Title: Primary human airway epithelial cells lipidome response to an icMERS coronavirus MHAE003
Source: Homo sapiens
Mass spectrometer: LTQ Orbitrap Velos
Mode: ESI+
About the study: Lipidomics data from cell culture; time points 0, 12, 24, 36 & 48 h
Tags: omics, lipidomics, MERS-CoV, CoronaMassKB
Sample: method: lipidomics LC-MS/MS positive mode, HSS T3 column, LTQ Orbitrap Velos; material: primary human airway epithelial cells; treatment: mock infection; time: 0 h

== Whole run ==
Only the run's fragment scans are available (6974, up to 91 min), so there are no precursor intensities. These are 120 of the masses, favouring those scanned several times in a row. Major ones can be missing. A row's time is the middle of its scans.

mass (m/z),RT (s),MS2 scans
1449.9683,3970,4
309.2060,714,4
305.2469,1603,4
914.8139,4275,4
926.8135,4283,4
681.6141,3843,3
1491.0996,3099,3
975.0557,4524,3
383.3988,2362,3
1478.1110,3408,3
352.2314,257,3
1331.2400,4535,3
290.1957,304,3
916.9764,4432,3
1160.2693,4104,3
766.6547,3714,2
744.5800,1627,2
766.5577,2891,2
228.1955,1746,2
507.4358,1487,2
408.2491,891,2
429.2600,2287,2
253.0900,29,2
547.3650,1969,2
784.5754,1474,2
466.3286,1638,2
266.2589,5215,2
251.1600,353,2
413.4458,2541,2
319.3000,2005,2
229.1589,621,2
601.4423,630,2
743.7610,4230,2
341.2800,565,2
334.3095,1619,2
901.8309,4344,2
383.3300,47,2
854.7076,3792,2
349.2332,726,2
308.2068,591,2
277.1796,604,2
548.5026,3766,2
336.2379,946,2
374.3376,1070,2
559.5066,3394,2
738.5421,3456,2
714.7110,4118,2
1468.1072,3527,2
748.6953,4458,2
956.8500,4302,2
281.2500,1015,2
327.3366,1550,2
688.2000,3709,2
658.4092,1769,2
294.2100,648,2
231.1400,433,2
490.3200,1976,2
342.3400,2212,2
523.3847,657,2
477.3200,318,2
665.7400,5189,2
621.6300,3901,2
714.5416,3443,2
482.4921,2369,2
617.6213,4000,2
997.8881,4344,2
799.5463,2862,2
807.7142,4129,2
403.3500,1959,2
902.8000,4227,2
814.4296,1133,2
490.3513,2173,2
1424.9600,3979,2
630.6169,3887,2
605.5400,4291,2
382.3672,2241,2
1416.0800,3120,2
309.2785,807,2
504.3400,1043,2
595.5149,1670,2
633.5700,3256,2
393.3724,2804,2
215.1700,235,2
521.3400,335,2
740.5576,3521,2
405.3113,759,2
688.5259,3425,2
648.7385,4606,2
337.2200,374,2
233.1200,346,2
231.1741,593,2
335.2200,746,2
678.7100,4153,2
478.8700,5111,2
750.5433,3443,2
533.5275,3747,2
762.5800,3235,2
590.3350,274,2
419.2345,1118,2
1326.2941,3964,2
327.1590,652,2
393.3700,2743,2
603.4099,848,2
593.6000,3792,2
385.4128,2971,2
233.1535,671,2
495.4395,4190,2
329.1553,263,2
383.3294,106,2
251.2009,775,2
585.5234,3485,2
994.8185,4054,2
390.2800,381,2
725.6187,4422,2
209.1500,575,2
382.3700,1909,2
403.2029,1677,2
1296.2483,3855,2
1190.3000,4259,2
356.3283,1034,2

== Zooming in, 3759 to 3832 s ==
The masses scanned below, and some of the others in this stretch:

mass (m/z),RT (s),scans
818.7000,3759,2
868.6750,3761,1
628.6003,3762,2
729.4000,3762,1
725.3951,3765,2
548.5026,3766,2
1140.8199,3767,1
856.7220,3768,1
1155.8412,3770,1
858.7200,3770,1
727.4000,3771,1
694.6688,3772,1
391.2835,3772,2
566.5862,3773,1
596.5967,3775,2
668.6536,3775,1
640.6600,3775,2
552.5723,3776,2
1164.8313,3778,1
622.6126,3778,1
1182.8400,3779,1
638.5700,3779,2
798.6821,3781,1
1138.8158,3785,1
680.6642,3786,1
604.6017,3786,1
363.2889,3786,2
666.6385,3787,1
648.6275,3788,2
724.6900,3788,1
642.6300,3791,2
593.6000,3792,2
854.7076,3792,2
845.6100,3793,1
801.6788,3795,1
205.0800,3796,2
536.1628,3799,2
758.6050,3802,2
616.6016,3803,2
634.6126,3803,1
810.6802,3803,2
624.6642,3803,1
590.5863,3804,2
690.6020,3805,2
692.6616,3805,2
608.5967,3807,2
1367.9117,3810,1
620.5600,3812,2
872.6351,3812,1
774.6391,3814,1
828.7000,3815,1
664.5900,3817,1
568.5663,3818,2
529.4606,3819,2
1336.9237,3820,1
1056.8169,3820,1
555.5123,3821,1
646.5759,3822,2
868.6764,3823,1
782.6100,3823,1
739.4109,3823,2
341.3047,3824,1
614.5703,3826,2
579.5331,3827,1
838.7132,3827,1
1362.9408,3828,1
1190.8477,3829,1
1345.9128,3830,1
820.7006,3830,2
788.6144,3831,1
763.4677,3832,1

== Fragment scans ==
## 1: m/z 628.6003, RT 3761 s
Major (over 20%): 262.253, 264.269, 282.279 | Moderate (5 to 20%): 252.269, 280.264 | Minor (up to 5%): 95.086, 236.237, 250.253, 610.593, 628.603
Fragments are those of a ceramide. Mass fits Cer 18:1;O2/24:2, C42H79NO3, as [M+H-H2O]+.
Peaks: 628.603 = C42H78NO2+ (precursor); 282.279 = C18H36NO+; 280.264 = C18H34NO+; 264.269 = C18H34N+; 262.253 = C18H32N+; 252.269 = C17H34N+

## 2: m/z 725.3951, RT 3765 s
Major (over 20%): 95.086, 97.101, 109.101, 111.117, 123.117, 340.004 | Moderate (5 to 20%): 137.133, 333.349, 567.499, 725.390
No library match. No confident formula. Fragments with one fitting formula: 137.133 C10H17+, 123.117 C9H15+, 111.117 C8H15+, 109.101 C8H13+, 97.101 C7H13+, 95.086 C7H11+.

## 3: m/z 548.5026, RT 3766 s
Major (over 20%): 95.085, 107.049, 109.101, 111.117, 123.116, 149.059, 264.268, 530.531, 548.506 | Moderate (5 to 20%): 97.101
Tentative composition C35H66NO3+.
Peaks: 548.506 = C35H66NO3+ (precursor); 264.268 = C18H34N+; 149.059 = C9H9O2+; 123.116 = C9H15+; 111.117 = C8H15+; 109.101 = C8H13+; 107.049 = C7H7O+; 97.101 = C7H13+; 95.085 = C7H11+

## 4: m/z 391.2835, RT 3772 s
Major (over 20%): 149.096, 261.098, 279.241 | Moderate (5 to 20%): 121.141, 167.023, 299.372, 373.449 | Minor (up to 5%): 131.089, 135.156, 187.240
Tentative composition C24H39O4+. A better scan would help confirm this.

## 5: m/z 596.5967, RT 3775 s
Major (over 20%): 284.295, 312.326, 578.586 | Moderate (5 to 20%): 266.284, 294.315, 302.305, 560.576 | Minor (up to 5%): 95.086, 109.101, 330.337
Lipid Cer 38:0;O2 (C38H77NO3, [M+H]+), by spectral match. (ceramide).
Peaks: 578.586 = C38H76NO2+; 560.576 = C38H74NO+; 330.337 = C20H44NO2+; 312.326 = C20H42NO+; 302.305 = C18H40NO2+; 294.315 = C20H40N+; 284.295 = C18H38NO+; 266.284 = C18H36N+; 109.101 = C8H13+; 95.086 = C7H11+

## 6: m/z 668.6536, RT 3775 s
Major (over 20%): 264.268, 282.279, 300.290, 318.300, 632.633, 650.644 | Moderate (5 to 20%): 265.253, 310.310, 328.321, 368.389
C42H86NO4+; most likely C42H85NO4 as [M+H]+. No structure assigned. Likely class: Sphingolipids.
Peaks: 650.644 = C42H84NO3+; 632.633 = C42H82NO2+; 368.389 = C24H50NO+; 328.321 = C20H42NO2+; 318.300 = C18H40NO3+; 310.310 = C20H40NO+; 300.290 = C18H38NO2+; 282.279 = C18H36NO+; 265.253 = C18H33O+; 264.268 = C18H34N+

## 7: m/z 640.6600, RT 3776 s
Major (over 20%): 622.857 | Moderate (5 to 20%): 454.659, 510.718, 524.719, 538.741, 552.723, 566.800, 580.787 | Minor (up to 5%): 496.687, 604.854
Likely inorganic or metal-containing ion.

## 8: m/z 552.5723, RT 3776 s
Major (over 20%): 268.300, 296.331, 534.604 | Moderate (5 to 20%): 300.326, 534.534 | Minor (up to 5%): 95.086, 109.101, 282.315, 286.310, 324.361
Tentative composition C36H74NO2+. A better scan would help confirm this.
Peaks: 300.326 = C19H42NO+; 296.331 = C20H42N+; 282.315 = C19H40N+; 268.300 = C18H38N+

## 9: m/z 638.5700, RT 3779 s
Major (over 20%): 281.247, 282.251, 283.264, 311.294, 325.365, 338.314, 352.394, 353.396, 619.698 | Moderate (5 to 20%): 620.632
The ion is C39H76NO5+. Likely class: Glycerolipids.
Peaks: 352.394 = C24H50N+; 311.294 = C20H39O2+; 283.264 = C18H35O2+; 281.247 = C18H33O2+

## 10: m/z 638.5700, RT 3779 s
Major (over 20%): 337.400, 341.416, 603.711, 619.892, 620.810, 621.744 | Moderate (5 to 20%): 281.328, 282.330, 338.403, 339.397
The ion is C39H76NO5+. A better scan would help confirm this.

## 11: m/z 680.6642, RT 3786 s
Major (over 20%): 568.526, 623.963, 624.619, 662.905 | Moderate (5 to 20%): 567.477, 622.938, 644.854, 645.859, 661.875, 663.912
Likely inorganic or metal-containing ion.

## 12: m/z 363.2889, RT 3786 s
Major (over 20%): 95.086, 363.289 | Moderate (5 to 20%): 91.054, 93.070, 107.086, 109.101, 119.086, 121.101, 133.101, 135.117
[M+H-H2O]+ of MG 20:3, C23H40O4.
Peaks: 363.289 = C23H39O3+ (precursor); 135.117 = C10H15+; 133.101 = C10H13+; 121.101 = C9H13+; 119.086 = C9H11+; 109.101 = C8H13+; 107.086 = C8H11+; 95.086 = C7H11+; 93.070 = C7H9+; 91.054 = C7H7+

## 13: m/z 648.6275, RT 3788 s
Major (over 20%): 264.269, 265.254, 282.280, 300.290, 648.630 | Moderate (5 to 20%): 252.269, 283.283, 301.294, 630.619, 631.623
Level 3: Cer 18:1;O2/24:1 | C42H81NO3 | [M+H]+.
Peaks: 648.630 = C42H82NO3+ (precursor); 630.619 = C42H80NO2+; 300.290 = C18H38NO2+; 282.280 = C18H36NO+; 265.254 = C18H33O+; 264.269 = C18H34N+; 252.269 = C17H34N+

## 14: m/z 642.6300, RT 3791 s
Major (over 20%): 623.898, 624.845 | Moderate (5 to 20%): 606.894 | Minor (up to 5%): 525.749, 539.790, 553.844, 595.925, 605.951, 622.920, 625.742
Tentative composition C40H82NO4+. What was isolated is the M+2 isotope of that ion.

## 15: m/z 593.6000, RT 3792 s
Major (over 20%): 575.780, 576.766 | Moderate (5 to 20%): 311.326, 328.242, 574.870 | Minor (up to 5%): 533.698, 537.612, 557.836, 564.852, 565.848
Likely inorganic or metal-containing ion.

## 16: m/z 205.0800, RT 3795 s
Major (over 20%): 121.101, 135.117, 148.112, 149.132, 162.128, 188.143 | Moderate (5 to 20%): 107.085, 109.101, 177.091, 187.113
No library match. No confident formula.

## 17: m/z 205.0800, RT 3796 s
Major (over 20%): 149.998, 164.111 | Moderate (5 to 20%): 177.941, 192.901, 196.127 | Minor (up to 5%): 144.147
Tentative composition C6H10N6NaO+. Much of the strong signal is not assigned to this ion.

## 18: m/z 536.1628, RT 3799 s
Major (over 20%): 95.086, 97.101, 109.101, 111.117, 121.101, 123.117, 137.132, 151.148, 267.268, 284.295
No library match. No confident formula. Fragments with one fitting formula: 151.148 C11H19+, 137.132 C10H17+, 123.117 C9H15+, 121.101 C9H13+, 111.117 C8H15+, 109.101 C8H13+, 97.101 C7H13+, 95.086 C7H11+.

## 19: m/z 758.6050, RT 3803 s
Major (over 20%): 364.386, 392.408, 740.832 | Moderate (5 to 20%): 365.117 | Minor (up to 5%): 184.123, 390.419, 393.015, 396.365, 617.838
Tentative composition C43H85NO7P+. Much of the strong signal is not assigned to this ion.

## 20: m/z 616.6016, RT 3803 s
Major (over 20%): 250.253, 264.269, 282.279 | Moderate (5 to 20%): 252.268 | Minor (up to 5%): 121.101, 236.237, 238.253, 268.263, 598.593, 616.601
Lipid: Cer 18:1;O2/23:1 (C41H79NO3, [M+H-H2O]+).
Peaks: 616.601 = C41H78NO2+ (precursor); 282.279 = C18H36NO+; 268.263 = C17H34NO+; 264.269 = C18H34N+; 252.268 = C17H34N+; 250.253 = C17H32N+

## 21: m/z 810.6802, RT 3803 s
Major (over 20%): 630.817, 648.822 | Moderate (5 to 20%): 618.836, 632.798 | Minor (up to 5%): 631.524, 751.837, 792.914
The ion is C48H92NO8+. A better scan would help confirm this. Much of the strong signal is not assigned to this ion.

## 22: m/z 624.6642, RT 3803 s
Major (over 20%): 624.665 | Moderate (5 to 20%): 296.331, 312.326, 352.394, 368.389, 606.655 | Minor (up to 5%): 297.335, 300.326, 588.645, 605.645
C41H86NO2+; most likely C41H85NO2 as [M+H]+. No structure assigned.
Peaks: 624.665 = C41H86NO2+ (precursor); 606.655 = C41H84NO+; 588.645 = C41H82N+; 368.389 = C24H50NO+; 352.394 = C24H50N+; 312.326 = C20H42NO+; 300.326 = C19H42NO+; 296.331 = C20H42N+

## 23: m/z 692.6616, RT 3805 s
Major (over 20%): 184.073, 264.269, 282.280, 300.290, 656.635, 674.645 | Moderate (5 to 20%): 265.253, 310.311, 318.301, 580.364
Likely inorganic or metal-containing ion. A better scan would help confirm this.

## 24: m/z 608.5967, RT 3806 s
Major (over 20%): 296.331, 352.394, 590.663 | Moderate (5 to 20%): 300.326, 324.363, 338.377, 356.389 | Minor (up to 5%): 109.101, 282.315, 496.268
C39H78NO3+; most likely C39H77NO3 as [M+H]+. No structure assigned.
Peaks: 356.389 = C23H50NO+; 352.394 = C24H50N+; 338.377 = C23H48N+; 324.363 = C22H46N+; 300.326 = C19H42NO+; 296.331 = C20H42N+; 282.315 = C19H40N+

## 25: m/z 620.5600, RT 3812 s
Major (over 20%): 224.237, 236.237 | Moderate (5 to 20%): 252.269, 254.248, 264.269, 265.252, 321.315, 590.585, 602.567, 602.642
Tentative composition C39H74NO4+.
Peaks: 321.315 = C22H41O+; 265.252 = C18H33O+; 264.269 = C18H34N+; 254.248 = C16H32NO+; 252.269 = C17H34N+; 236.237 = C16H30N+; 224.237 = C15H30N+

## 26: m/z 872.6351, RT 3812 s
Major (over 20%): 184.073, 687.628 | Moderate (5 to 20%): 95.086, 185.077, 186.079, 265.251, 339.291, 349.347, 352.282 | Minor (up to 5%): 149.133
C48H91NO10P+; most likely C48H90NO10P as [M+H]+. No structure assigned. Likely class: Glycerophospholipids.
Peaks: 687.628 = C45H83O4+; 349.347 = C24H45O+; 339.291 = C21H39O3+; 265.251 = C18H33O+; 184.073 = C5H15NO4P+; 149.133 = C11H17+; 95.086 = C7H11+

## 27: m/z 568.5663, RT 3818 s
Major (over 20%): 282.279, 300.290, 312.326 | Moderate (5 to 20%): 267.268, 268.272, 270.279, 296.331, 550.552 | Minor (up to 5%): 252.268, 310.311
Probably Cer 36:0;O2, C36H73NO3, as [M+H]+.
Peaks: 312.326 = C20H42NO+; 310.311 = C20H40NO+; 300.290 = C18H38NO2+; 296.331 = C20H42N+; 282.279 = C18H36NO+; 267.268 = C18H35O+

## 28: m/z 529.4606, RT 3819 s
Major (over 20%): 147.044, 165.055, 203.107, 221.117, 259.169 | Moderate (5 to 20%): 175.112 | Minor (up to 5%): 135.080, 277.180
Tentatively CCCCCCCCCCCCCCCCCCOC(=O)C=Cc1cc(C(C)(C)C)c(O)c(C(C)(C)C)c1 or a related isomer (C35H60O3, [M+H]+). Likely class: Fatty Acyls.
Peaks: 259.169 = C17H23O2+; 221.117 = C13H17O3+; 203.107 = C13H15O2+; 175.112 = C12H15O+; 165.055 = C9H9O3+; 147.044 = C9H7O2+

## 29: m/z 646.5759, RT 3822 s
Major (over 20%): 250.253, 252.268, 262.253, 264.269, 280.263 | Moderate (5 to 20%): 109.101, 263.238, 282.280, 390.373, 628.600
Likely inorganic or metal-containing ion. A better scan would help confirm this.

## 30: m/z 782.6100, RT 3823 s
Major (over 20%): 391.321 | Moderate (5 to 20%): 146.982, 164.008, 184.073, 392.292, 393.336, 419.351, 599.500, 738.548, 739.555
The ion is C45H85NO7P+. Likely class: Glycerophospholipids.
Peaks: 739.555 = C42H78NO7P+•; 599.500 = C39H67O4+; 419.351 = C27H47O3+; 393.336 = C25H45O3+; 391.321 = C25H43O3+; 184.073 = C5H15NO4P+

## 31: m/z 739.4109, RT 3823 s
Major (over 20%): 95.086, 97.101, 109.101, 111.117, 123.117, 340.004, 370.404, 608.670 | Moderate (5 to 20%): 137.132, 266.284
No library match. No confident formula. Fragments with one fitting formula: 137.132 C10H17+, 123.117 C9H15+, 111.117 C8H15+, 109.101 C8H13+, 97.101 C7H13+, 95.086 C7H11+.

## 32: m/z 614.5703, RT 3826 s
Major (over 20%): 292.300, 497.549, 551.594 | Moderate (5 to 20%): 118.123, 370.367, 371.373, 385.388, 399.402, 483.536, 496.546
Tentative composition C37H76NO5+. This ion alone may not settle the call.

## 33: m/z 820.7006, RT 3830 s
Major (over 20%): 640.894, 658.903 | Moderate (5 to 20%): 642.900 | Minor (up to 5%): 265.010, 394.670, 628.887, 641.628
The ion is C50H94NO7+. A better scan would help confirm this. Much of the strong signal is not assigned to this ion.

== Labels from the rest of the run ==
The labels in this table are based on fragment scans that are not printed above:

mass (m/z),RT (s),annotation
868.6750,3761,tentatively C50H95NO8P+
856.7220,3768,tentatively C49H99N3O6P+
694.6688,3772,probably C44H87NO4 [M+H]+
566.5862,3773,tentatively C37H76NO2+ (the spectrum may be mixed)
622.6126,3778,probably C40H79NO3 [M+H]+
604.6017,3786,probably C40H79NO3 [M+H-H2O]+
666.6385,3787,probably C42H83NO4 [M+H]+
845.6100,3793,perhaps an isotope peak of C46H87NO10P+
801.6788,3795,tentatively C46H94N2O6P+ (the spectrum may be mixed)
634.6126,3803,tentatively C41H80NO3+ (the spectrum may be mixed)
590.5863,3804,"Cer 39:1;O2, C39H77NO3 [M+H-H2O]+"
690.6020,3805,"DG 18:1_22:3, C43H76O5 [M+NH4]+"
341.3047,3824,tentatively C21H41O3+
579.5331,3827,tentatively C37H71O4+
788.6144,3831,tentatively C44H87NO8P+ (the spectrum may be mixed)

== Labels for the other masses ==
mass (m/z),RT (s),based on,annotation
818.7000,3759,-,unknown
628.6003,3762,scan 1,"Cer 18:1;O2/24:2, C42H79NO3 [M+H-H2O]+"
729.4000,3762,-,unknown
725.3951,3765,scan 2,unknown
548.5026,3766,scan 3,tentatively C35H66NO3+
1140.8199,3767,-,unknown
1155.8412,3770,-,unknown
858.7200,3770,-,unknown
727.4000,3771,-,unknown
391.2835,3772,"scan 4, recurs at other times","tentatively C24H39O4+ (perhaps background, or a peak's tail)"
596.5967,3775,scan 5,"putatively Cer 38:0;O2, C38H77NO3 [M+H]+"
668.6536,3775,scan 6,probably C42H85NO4 [M+H]+
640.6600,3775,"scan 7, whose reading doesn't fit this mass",unknown
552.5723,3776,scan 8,tentatively C36H74NO2+
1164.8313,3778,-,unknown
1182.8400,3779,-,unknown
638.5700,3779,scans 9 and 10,C39H76NO5+
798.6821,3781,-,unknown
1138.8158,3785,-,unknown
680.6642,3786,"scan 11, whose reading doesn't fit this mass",unknown
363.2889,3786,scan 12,"MG 20:3, C23H40O4 [M+H-H2O]+"
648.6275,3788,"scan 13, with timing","Cer 18:1;O2/24:1, C42H81NO3 [M+H]+, though it may just be [M+H-H2O]+ of the molecule that gives 666.6385 (C42H83NO4)"
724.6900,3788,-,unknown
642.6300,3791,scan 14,perhaps an isotope peak of C40H82NO4+
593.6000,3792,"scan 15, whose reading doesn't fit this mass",unknown
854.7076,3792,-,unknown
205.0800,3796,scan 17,tentatively C6H10N6NaO+ (the spectrum may be mixed)
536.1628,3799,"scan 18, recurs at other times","unknown (perhaps background, or a peak's tail)"
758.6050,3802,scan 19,tentatively C43H85NO7P+ (the spectrum may be mixed)
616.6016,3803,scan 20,"Cer 18:1;O2/23:1, C41H79NO3 [M+H-H2O]+"
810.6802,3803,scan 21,probably C48H92NO8+ (the spectrum may be mixed)
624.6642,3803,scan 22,probably C41H85NO2 [M+H]+
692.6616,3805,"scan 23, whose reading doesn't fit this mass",unknown
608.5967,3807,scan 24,probably C39H77NO3 [M+H]+
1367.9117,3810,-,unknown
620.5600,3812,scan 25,tentatively C39H74NO4+
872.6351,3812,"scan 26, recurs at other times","probably C48H90NO10P [M+H]+ (perhaps background, or a peak's tail)"
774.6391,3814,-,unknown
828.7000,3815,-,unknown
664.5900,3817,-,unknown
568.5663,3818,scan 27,"likely Cer 36:0;O2, C36H73NO3 [M+H]+"
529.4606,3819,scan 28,"tentatively CCCCCCCCCCCCCCCCCCOC(=O)C=Cc1cc(C(C)(C)C)c(O)c(C(C)(C)C)c1 or an isomer, C35H60O3 [M+H]+, usually a lab contaminant"
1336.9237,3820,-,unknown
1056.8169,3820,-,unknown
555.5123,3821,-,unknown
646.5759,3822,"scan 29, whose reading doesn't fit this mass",unknown
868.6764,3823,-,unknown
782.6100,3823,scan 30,C45H85NO7P+
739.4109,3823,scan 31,unknown
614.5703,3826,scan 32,tentatively C37H76NO5+
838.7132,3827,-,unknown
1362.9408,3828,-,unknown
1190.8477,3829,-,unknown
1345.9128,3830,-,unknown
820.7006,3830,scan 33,probably C50H94NO7+ (the spectrum may be mixed)
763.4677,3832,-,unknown